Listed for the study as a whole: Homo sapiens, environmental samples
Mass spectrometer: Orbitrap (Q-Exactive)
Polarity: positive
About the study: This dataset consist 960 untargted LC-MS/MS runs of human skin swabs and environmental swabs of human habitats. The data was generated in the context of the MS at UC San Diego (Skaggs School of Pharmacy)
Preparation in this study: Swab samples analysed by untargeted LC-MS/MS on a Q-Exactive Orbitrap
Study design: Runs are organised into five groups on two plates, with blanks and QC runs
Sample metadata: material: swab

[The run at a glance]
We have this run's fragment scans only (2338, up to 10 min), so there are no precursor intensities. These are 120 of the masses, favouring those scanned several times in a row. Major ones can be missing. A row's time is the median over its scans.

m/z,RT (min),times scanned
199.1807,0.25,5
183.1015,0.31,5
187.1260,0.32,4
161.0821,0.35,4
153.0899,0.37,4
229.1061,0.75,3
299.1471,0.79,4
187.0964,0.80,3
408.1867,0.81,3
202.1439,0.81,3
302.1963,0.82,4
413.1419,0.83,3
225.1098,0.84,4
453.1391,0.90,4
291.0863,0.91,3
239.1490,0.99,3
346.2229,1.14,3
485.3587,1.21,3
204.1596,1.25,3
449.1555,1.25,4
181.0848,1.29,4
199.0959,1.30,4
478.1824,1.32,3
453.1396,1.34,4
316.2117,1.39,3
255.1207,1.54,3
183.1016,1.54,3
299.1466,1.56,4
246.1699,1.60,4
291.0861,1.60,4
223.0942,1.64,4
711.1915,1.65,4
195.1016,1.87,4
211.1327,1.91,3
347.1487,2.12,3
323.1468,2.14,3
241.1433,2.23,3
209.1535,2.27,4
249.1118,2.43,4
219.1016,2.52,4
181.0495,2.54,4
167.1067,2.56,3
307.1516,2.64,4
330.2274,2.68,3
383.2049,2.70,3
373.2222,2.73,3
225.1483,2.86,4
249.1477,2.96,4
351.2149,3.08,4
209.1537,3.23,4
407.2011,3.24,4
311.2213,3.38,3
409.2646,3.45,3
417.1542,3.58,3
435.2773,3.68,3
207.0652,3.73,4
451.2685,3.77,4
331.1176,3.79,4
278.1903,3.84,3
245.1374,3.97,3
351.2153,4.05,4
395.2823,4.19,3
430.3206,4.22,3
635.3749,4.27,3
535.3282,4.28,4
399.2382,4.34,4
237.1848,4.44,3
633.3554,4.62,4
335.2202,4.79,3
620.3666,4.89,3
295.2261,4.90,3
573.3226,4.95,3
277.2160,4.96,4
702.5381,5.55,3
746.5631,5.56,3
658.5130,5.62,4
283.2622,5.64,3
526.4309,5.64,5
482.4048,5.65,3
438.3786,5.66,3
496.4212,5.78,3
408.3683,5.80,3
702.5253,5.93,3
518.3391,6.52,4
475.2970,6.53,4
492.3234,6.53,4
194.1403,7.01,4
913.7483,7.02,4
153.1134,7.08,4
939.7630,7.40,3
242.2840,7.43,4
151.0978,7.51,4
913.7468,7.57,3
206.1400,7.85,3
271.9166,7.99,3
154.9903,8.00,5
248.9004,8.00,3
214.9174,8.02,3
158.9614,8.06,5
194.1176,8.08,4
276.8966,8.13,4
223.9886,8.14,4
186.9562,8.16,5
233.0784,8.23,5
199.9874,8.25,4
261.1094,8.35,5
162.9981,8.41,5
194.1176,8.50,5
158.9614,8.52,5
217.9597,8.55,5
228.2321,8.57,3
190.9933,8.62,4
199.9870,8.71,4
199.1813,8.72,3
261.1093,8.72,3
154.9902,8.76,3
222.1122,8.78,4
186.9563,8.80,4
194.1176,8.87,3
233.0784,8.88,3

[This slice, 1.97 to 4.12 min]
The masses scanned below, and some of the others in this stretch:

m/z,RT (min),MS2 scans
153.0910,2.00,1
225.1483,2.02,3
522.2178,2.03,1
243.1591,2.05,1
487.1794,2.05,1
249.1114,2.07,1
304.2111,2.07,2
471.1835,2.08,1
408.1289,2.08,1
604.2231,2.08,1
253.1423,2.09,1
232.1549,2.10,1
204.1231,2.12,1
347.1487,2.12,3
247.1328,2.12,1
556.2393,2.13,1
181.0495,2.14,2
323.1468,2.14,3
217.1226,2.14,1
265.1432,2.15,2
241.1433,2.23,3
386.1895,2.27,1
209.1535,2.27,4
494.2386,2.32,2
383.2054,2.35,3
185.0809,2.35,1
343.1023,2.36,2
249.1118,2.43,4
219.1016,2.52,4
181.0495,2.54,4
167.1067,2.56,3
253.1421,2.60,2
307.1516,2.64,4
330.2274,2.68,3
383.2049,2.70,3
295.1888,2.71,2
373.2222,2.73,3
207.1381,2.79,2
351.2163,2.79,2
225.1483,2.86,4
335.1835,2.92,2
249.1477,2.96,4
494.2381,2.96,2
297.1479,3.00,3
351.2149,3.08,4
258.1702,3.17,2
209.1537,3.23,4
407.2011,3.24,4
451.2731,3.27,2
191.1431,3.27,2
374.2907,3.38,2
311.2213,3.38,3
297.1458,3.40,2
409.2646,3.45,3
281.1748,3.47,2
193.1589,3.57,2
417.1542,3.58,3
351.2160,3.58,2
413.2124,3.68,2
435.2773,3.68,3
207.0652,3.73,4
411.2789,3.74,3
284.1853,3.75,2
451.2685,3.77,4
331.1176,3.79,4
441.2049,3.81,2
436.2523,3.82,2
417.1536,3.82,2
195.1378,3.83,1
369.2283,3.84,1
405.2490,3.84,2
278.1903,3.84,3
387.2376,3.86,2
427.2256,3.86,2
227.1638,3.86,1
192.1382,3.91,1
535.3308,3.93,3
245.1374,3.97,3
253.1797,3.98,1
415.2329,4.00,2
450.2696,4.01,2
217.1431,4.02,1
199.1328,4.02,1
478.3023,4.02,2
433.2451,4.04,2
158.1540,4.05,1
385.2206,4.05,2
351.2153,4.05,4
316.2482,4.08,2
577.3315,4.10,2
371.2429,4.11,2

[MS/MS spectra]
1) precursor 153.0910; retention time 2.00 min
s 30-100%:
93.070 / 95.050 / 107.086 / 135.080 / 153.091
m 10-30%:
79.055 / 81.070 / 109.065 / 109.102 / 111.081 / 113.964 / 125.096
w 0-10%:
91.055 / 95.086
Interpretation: Ion formula C9H13O2+; adduct and structure open.
Annotated peaks:
  111.081 C7H11O+
  109.102 C8H13+
  109.065 C7H9O+
  107.086 C8H11+
  95.086 C7H11+
  95.050 C6H7O+
  93.070 C7H9+
  91.055 C7H7+
  81.070 C6H9+
  79.055 C6H7+

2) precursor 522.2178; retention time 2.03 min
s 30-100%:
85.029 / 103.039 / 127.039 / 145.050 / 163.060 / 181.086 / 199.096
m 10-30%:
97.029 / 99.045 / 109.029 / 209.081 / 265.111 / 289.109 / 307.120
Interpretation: Ion C22H36NO13+, likely [M+NH4]+ of C22H32O13; structure open.
Annotated peaks:
  265.111 C17H15NO2+•
  209.081 C11H13O4+
  199.096 C10H15O4+
  181.086 C10H13O3+
  163.060 C6H11O5+
  145.050 C6H9O4+
  127.039 C6H7O3+
  109.029 C6H5O2+
  103.039 C4H7O3+
  99.045 C5H7O2+
  97.029 C5H5O2+
  85.029 C4H5O2+

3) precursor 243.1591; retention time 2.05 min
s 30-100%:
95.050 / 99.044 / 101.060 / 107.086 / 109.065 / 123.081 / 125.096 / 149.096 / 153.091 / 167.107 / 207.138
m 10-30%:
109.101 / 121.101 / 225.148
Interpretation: Ion formula C13H23O4+; adduct and structure open.
Annotated peaks:
  225.148 C13H21O3+
  207.138 C13H19O2+
  167.107 C10H15O2+
  109.101 C8H13+
  109.065 C7H9O+
  107.086 C8H11+
  101.060 C5H9O2+
  99.044 C5H7O2+
  95.050 C6H7O+

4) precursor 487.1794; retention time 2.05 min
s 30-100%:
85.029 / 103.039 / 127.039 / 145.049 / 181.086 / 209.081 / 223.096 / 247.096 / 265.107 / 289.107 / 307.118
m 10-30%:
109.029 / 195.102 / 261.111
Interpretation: Elutes with scan 2, and together they fit one molecule, C22H32O13, as [M+NH4]+ there and [M+H-H2O]+ here. That would make the ion C22H31O12+.
Annotated peaks:
  307.118 C16H19O6+
  289.107 C16H17O5+
  265.107 C14H17O5+
  261.111 C15H17O4+
  247.096 C14H15O4+
  223.096 C12H15O4+
  209.081 C11H13O4+
  195.102 C11H15O3+
  181.086 C10H13O3+
  145.049 C6H9O4+
  127.039 C6H7O3+
  109.029 C6H5O2+
  103.039 C4H7O3+
  85.029 C4H5O2+

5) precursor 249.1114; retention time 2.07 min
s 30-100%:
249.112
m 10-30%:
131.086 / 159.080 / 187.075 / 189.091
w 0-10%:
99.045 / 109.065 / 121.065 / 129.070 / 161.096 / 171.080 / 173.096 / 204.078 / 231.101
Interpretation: Ion formula C14H17O4+; adduct and structure open.
Annotated peaks:
  249.112 C14H17O4+ (precursor)
  231.101 C14H15O3+
  204.078 C12H12O3+•
  189.091 C12H13O2+
  187.075 C12H11O2+
  173.096 C12H13O+
  171.080 C12H11O+
  161.096 C11H13O+
  159.080 C11H11O+
  131.086 C10H11+
  129.070 C10H9+
  121.065 C8H9O+
  109.065 C7H9O+
  99.045 C5H7O2+

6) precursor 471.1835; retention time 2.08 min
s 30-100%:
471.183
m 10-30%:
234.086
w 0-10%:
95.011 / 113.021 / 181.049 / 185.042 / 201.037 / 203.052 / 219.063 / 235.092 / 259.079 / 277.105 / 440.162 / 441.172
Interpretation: Ion C20H32NaO11+, likely [M+Na]+ of C20H32O11; structure open. Likely class: Benzene and substituted derivatives.
Possible structures for C20H32O11 [M+Na]+ (probability):
  COc1cc(CCCO)cc(OC)c1OC(CO)COC1OC(CO)C(O)C(O)C1O (in silico) 0.19
  COc1cc(OC(CO)COC2OC(CO)C(O)C(O)C2O)c(OC)cc1CCCO 0.13
  something else 0.68
Annotated peaks:
  471.183 C20H32NaO11+ (precursor)
  441.172 C19H30NaO10+
  277.105 C13H18NaO5+
  259.079 C9H16NaO7+
  234.086 C11H15NaO4+•
  219.063 C10H12NaO4+
  203.052 C6H12NaO6+
  201.037 C6H10NaO6+
  185.042 C6H10NaO5+
  181.049 C9H9O4+
  113.021 C3H6NaO3+
  95.011 C3H4NaO2+

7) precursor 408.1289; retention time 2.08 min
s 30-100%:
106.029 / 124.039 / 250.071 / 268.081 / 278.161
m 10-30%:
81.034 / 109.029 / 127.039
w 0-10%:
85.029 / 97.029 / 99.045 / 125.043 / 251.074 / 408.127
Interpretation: Ion C19H22NO9+, likely [M+H]+ of C19H21NO9; structure open.
Possible structures for C19H21NO9 [M+H]+ (probability):
  COc1cc(O)ccc1OC1OC(COC(=O)c2cccnc2)C(O)C(O)C1O (in silico) 0.07
  COc1cc(OC2OC(COC(=O)c3cccnc3)C(O)C(O)C2O)ccc1O (in silico) 0.03
  something else 0.90
Annotated peaks:
  408.127 C19H22NO9+ (precursor)
  268.081 C12H14NO6+
  250.071 C12H12NO5+
  127.039 C6H7O3+
  124.039 C6H6NO2+
  109.029 C6H5O2+
  106.029 C6H4NO+
  99.045 C5H7O2+
  97.029 C5H5O2+
  85.029 C4H5O2+
  81.034 C5H5O+

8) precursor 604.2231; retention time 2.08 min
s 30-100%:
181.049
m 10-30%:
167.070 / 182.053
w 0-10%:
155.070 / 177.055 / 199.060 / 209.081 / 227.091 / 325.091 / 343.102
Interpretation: Ion C26H38NO15+, likely [M+NH4]+ of C26H34O15; structure open.
Possible structures for C26H34O15 [M+NH4]+ (probability):
  COc1cc(C(=O)OCC2OC(OC(CO)C(O)c3cc(OC)c(O)c(OC)c3)C(O)C(O)C2O)cc(OC)c1O 0.45
  COc1cc(C(=O)OCC2OC(Oc3c(OC)cc(C(O)C(O)CO)cc3OC)C(O)C(O)C2O)cc(OC)c1O (in silico) 0.10
  something else 0.45
Annotated peaks:
  343.102 C15H19O9+
  325.091 C15H17O8+
  227.091 C11H15O5+
  209.081 C11H13O4+
  199.060 C9H11O5+
  181.049 C9H9O4+
  177.055 C10H9O3+
  167.070 C9H11O3+

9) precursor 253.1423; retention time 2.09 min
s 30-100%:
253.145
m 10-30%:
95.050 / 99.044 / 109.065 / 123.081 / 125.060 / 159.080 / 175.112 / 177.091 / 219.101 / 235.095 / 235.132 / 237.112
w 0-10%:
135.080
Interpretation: Ion formula C14H21O4+; adduct and structure open. Another ion of the same compound would help confirm this.
Annotated peaks:
  253.145 C14H21O4+ (precursor)
  237.112 C13H17O4+
  235.132 C14H19O3+
  219.101 C13H15O3+
  177.091 C11H13O2+
  175.112 C12H15O+
  159.080 C11H11O+
  125.060 C7H9O2+
  109.065 C7H9O+
  99.044 C5H7O2+
  95.050 C6H7O+

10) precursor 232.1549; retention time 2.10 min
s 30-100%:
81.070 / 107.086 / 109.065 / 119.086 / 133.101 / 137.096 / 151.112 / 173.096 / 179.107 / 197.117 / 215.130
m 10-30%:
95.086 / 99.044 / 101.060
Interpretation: Ion formula C11H22NO4+; adduct and structure open.
Annotated peaks:
  197.117 C11H17O3+
  179.107 C11H15O2+
  151.112 C10H15O+
  137.096 C9H13O+
  119.086 C9H11+
  109.065 C7H9O+
  107.086 C8H11+
  101.060 C5H9O2+
  99.044 C5H7O2+
  95.086 C7H11+
  81.070 C6H9+

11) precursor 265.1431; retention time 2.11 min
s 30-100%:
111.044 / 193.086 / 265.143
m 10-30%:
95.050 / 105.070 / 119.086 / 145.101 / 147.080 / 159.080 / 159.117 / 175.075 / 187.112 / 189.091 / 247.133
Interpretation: Ion formula C15H21O4+; adduct and structure open.
Annotated peaks:
  265.143 C15H21O4+ (precursor)
  247.133 C15H19O3+
  193.086 C11H13O3+
  189.091 C12H13O2+
  187.112 C13H15O+
  175.075 C11H11O2+
  159.117 C12H15+
  159.080 C11H11O+
  147.080 C10H11O+
  145.101 C11H13+
  119.086 C9H11+
  111.044 C6H7O2+
  105.070 C8H9+
  95.050 C6H7O+

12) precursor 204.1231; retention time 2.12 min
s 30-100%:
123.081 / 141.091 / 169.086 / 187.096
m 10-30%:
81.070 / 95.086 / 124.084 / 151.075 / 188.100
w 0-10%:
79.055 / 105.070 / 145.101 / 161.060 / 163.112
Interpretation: Ion formula C9H18NO4+; adduct and structure open.
Annotated peaks:
  187.096 C9H15O4+
  169.086 C9H13O3+
  151.075 C9H11O2+
  141.091 C8H13O2+
  105.070 C8H9+
  95.086 C7H11+
  81.070 C6H9+
  79.055 C6H7+

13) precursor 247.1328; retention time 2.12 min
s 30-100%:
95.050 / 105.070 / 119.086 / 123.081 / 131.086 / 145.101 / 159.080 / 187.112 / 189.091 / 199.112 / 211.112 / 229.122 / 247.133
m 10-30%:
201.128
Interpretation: Ion formula C15H19O3+; adduct and structure open.
Annotated peaks:
  247.133 C15H19O3+ (precursor)
  229.122 C15H17O2+
  211.112 C15H15O+
  201.128 C14H17O+
  199.112 C14H15O+
  189.091 C12H13O2+
  187.112 C13H15O+
  159.080 C11H11O+
  145.101 C11H13+
  131.086 C10H11+
  119.086 C9H11+
  105.070 C8H9+
  95.050 C6H7O+

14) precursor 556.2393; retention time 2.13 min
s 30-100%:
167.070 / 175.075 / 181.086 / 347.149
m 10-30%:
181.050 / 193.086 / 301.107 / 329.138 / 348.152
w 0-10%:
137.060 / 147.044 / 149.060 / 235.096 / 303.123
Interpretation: Ion C26H38NO12+, likely [M+NH4]+ of C26H34O12; structure open.
Annotated peaks:
  347.149 C19H23O6+
  329.138 C19H21O5+
  303.123 C17H19O5+
  301.107 C17H17O5+
  235.096 C13H15O4+
  193.086 C11H13O3+
  181.086 C10H13O3+
  181.050 C9H9O4+
  175.075 C11H11O2+
  167.070 C9H11O3+
  149.060 C9H9O2+
  147.044 C9H7O2+
  137.060 C8H9O2+

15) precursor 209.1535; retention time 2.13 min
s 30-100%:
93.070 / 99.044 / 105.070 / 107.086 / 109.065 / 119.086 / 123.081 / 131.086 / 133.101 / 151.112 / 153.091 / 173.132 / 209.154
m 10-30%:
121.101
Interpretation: Ion formula C13H21O2+; adduct and structure open.
Annotated peaks:
  209.154 C13H21O2+ (precursor)
  173.132 C13H17+
  151.112 C10H15O+
  131.086 C10H11+
  119.086 C9H11+
  109.065 C7H9O+
  107.086 C8H11+
  105.070 C8H9+
  99.044 C5H7O2+
  93.070 C7H9+

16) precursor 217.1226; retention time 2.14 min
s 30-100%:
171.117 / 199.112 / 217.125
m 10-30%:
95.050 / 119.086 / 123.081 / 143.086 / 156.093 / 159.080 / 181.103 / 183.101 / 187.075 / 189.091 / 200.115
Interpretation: Ion formula C14H17O2+; adduct and structure open.
Annotated peaks:
  199.112 C14H15O+
  189.091 C12H13O2+
  187.075 C12H11O2+
  171.117 C13H15+
  159.080 C11H11O+
  156.093 C12H12+•
  143.086 C11H11+
  119.086 C9H11+
  95.050 C6H7O+

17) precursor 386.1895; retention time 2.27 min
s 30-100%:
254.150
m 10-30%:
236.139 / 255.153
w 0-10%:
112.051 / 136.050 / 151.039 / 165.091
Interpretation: Tentative composition C17H28N3O7+. This scan alone may not settle the call.
Annotated peaks:
  254.150 C12H20N3O3+
  236.139 C12H18N3O2+
  151.039 C8H7O3+
  136.050 C6H6N3O+
  112.051 C4H6N3O+

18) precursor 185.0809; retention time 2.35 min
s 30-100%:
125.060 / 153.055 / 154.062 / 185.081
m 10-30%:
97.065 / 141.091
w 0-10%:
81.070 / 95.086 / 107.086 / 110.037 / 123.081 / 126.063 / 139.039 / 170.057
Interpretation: Tentatively 3,4,5-Trimethoxyphenol, COc1cc(O)cc(OC)c1OC (C9H12O4, [M+H]+). Likely class: Phenols.
Possible structures for C9H12O4 [M+H]+ (probability):
  3,4,5-Trimethoxyphenol, COc1cc(O)cc(OC)c1OC 0.52
  2,3,5-trimethoxyphenol, COc1cc(O)c(OC)c(OC)c1 0.06
  2,4,5-trimethoxyphenol, COc1cc(OC)c(OC)cc1O 0.06
  2,4,6-Trimethoxyphenol, COc1cc(OC)c(O)c(OC)c1 0.05
  something else 0.31
Annotated peaks:
  185.081 C9H13O4+ (precursor)
  154.062 C8H10O3+•
  153.055 C8H9O3+
  141.091 C8H13O2+
  139.039 C7H7O3+
  125.060 C7H9O2+
  97.065 C6H9O+

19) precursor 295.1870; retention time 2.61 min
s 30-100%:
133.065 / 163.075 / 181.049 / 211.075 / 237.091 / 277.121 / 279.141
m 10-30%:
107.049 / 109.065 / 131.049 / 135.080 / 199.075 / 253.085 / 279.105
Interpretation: Tentative composition C15H28NaO4+. Another ion of the same compound would help confirm this. Some main peaks are unassigned, so the spectrum may be mixed.

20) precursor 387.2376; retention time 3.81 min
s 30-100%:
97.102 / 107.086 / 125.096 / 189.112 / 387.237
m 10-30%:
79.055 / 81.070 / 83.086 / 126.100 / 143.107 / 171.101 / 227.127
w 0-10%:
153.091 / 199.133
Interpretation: Ion formula C20H35O7+; adduct and structure open.
Annotated peaks:
  387.237 C20H35O7+ (precursor)
  227.127 C12H19O4+
  199.133 C11H19O3+
  189.112 C9H17O4+
  171.101 C9H15O3+
  143.107 C8H15O2+
  107.086 C8H11+
  97.102 C7H13+
  83.086 C6H11+
  81.070 C6H9+
  79.055 C6H7+

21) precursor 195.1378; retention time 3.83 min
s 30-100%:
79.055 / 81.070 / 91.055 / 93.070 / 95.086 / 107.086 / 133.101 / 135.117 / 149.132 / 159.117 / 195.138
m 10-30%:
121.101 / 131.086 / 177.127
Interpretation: Ion formula C12H19O2+; adduct and structure open.
Annotated peaks:
  195.138 C12H19O2+ (precursor)
  177.127 C12H17O+
  159.117 C12H15+
  149.132 C11H17+
  135.117 C10H15+
  131.086 C10H11+
  107.086 C8H11+
  95.086 C7H11+
  93.070 C7H9+
  91.055 C7H7+
  81.070 C6H9+
  79.055 C6H7+

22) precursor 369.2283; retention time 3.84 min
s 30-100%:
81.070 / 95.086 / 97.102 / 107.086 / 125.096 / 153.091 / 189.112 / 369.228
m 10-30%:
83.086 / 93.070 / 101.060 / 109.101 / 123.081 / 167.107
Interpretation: Ion formula C20H33O6+; adduct and structure open.
Annotated peaks:
  369.228 C20H33O6+ (precursor)
  189.112 C9H17O4+
  167.107 C10H15O2+
  109.101 C8H13+
  107.086 C8H11+
  101.060 C5H9O2+
  97.102 C7H13+
  95.086 C7H11+
  93.070 C7H9+
  83.086 C6H11+
  81.070 C6H9+

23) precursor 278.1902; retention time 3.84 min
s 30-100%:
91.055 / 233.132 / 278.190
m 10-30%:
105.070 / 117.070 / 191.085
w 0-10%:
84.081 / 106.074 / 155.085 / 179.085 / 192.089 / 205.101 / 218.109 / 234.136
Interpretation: Ion formula C20H24N+; adduct and structure open. Likely class: Dibenzocycloheptenes.
Annotated peaks:
  278.190 C20H24N+ (precursor)
  233.132 C18H17+
  218.109 C17H14+•
  205.101 C16H13+
  191.085 C15H11+
  179.085 C14H11+
  155.085 C12H11+
  117.070 C9H9+
  105.070 C8H9+
  91.055 C7H7+
  84.081 C5H10N+

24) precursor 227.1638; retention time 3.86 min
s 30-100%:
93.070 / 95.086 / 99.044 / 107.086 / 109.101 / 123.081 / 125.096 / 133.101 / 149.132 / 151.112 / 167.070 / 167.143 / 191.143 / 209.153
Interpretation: Ion formula C13H23O3+; adduct and structure open.
Annotated peaks:
  209.153 C13H21O2+
  191.143 C13H19O+
  167.143 C11H19O+
  151.112 C10H15O+
  149.132 C11H17+
  109.101 C8H13+
  107.086 C8H11+
  99.044 C5H7O2+
  95.086 C7H11+
  93.070 C7H9+

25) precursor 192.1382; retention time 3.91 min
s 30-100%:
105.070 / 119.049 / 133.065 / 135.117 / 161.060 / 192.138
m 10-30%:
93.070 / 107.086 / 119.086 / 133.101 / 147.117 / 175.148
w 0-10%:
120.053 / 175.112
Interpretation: Ion formula C12H18NO+; adduct and structure open.
Annotated peaks:
  192.138 C12H18NO+ (precursor)
  175.112 C12H15O+
  147.117 C11H15+
  135.117 C10H15+
  133.065 C9H9O+
  119.086 C9H11+
  119.049 C8H7O+
  107.086 C8H11+
  105.070 C8H9+
  93.070 C7H9+

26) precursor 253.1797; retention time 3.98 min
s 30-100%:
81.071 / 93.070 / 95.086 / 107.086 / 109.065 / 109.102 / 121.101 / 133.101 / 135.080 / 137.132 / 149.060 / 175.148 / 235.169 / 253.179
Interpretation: Ion C15H25O3+, likely [M+H]+ of C15H24O3; structure open.
Annotated peaks:
  253.179 C15H25O3+ (precursor)
  235.169 C15H23O2+
  175.148 C13H19+
  137.132 C10H17+
  109.102 C8H13+
  109.065 C7H9O+
  107.086 C8H11+
  95.086 C7H11+
  93.070 C7H9+
  81.071 C6H9+

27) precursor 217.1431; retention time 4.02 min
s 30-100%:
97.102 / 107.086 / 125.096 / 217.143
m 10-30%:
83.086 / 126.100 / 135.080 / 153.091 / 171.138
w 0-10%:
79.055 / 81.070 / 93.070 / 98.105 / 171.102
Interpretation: Tentatively azelaic acid monoethyl ester, CCOC(=O)CCCCCCCC(=O)O (C11H20O4, [M+H]+).
Possible structures for C11H20O4 [M+H]+ (probability):
  azelaic acid monoethyl ester, CCOC(=O)CCCCCCCC(=O)O 0.55
  Undecanedioic acid, O=C(O)CCCCCCCCCC(=O)O 0.03
  something else 0.42
Annotated peaks:
  217.143 C11H21O4+ (precursor)
  171.138 C10H19O2+
  171.102 C9H15O3+
  107.086 C8H11+
  97.102 C7H13+
  93.070 C7H9+
  83.086 C6H11+
  81.070 C6H9+
  79.055 C6H7+

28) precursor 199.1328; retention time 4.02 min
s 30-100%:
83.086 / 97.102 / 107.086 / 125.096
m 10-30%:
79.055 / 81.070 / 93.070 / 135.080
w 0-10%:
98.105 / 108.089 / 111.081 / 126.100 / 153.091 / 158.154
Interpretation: Elutes with scan 27, and the two masses fit one molecule, C11H20O4, as [M+H]+ there and [M+H-H2O]+ here. So this ion is probably C11H19O3+.
Annotated peaks:
  111.081 C7H11O+
  107.086 C8H11+
  97.102 C7H13+
  93.070 C7H9+
  83.086 C6H11+
  81.070 C6H9+
  79.055 C6H7+

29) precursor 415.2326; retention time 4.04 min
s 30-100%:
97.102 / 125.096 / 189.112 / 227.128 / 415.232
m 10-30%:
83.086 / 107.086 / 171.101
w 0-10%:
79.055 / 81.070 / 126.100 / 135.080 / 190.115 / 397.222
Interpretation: Ion formula C21H35O8+; adduct and structure open.
Annotated peaks:
  415.232 C21H35O8+ (precursor)
  397.222 C21H33O7+
  227.128 C12H19O4+
  189.112 C9H17O4+
  171.101 C9H15O3+
  107.086 C8H11+
  97.102 C7H13+
  83.086 C6H11+
  81.070 C6H9+
  79.055 C6H7+

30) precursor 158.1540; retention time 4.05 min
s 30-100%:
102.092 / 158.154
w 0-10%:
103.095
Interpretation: Ion C9H20NO+, likely [M+H]+ of C9H19NO; structure open.
Annotated peaks:
  158.154 C9H20NO+ (precursor)
  102.092 C5H12NO+

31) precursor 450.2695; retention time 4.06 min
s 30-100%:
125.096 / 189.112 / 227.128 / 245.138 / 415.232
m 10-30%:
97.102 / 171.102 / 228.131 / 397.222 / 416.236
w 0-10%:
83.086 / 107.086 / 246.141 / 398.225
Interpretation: Tentative composition C21H40NO9+.
Annotated peaks:
  415.232 C21H35O8+
  397.222 C21H33O7+
  245.138 C12H21O5+
  227.128 C12H19O4+
  189.112 C9H17O4+
  171.102 C9H15O3+
  107.086 C8H11+
  97.102 C7H13+
  83.086 C6H11+

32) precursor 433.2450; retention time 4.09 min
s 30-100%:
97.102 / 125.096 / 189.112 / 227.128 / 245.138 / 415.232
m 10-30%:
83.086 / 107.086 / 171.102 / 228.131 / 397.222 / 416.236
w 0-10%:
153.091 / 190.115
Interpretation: Tentative composition C21H37O9+.
Annotated peaks:
  415.232 C21H35O8+
  397.222 C21H33O7+
  245.138 C12H21O5+
  227.128 C12H19O4+
  189.112 C9H17O4+
  171.102 C9H15O3+
  107.086 C8H11+
  97.102 C7H13+
  83.086 C6H11+

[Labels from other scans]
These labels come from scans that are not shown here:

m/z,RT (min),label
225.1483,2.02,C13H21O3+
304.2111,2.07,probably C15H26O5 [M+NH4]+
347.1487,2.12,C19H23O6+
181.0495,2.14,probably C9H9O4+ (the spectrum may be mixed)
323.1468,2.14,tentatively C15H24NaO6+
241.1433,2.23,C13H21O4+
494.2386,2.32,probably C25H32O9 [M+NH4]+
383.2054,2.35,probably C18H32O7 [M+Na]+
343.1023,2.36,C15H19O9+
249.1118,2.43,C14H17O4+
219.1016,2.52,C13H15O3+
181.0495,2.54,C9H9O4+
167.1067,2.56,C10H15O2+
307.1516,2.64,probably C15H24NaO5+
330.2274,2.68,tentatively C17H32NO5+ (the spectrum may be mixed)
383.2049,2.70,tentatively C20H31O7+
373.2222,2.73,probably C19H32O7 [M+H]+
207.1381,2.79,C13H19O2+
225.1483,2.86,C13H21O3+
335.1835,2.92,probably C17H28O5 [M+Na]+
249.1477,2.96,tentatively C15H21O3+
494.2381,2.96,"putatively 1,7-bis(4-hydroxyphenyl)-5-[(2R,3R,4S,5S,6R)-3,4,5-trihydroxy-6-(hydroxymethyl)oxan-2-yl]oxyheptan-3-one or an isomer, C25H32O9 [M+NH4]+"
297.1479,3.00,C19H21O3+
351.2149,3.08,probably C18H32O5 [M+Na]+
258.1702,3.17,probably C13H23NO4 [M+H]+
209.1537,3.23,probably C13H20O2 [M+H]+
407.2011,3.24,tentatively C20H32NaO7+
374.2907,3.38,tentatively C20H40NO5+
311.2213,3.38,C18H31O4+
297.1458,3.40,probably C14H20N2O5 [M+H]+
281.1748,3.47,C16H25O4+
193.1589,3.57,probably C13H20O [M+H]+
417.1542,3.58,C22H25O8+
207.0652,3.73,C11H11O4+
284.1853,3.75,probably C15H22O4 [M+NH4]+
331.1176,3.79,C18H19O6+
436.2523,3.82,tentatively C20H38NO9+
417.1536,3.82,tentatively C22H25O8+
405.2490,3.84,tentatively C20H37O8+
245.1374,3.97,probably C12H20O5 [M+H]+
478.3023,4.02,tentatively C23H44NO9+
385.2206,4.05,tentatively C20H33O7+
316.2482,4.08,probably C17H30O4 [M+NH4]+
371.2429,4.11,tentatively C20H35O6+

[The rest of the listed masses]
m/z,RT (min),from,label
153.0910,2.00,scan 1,C9H13O2+
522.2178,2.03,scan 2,probably C22H32O13 [M+NH4]+
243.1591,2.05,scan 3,C13H23O4+
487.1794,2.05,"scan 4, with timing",probably [M+H-H2O]+ of the molecule that gives 522.2178 (C22H32O13)
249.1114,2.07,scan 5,C14H17O4+
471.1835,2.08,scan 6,probably C20H32O11 [M+Na]+
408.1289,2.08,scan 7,probably C19H21NO9 [M+H]+
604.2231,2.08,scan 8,probably C26H34O15 [M+NH4]+
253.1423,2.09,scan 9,probably C14H21O4+
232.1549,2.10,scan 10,C11H22NO4+
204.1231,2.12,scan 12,C9H18NO4+
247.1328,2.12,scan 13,C15H19O3+
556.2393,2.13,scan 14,probably C26H34O12 [M+NH4]+
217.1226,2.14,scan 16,C14H17O2+
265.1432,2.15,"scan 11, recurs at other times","C15H21O4+ (perhaps background, or a peak's tail)"
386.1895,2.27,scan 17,tentatively C17H28N3O7+
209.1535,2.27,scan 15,C13H21O2+
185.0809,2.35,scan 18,"tentatively 3,4,5-Trimethoxyphenol, C9H12O4 [M+H]+"
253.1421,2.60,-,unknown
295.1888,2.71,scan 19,tentatively C15H28NaO4+ (the spectrum may be mixed)
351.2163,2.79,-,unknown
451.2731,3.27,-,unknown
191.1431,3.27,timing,probably [M+H-H2O]+ of the molecule that gives 209.1537 (C13H20O2)
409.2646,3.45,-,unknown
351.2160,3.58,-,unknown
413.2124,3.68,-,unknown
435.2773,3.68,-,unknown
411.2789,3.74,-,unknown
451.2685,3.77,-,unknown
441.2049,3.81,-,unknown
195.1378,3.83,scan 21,C12H19O2+
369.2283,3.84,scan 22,C20H33O6+
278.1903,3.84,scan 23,C20H24N+
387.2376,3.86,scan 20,C20H35O7+
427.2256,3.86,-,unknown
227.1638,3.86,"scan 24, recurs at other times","C13H23O3+ (perhaps background, or a peak's tail)"
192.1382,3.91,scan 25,C12H18NO+
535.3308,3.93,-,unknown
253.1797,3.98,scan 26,probably C15H24O3 [M+H]+
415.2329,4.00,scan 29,C21H35O8+
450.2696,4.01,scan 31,tentatively C21H40NO9+
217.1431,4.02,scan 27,"tentatively azelaic acid monoethyl ester, C11H20O4 [M+H]+"
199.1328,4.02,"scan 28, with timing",probably [M+H-H2O]+ of the molecule that gives 217.1431 (tentatively azelaic acid monoethyl ester)
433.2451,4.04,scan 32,tentatively C21H37O9+
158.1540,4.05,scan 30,probably C9H19NO [M+H]+
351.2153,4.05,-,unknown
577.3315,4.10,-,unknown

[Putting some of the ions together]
- At 2.03 min, 2 masses probably come from one molecule, C22H32O13: 522.2178 [M+NH4]+ and 487.1794 [M+H-H2O]+.
- At 3.23 min, 2 masses probably come from one molecule, C13H20O2: 209.1537 [M+H]+ and 191.1431 [M+H-H2O]+.
- At 4.02 min, 2 masses probably come from one molecule, tentatively azelaic acid monoethyl ester (C11H20O4): 217.1431 [M+H]+ and 199.1328 [M+H-H2O]+.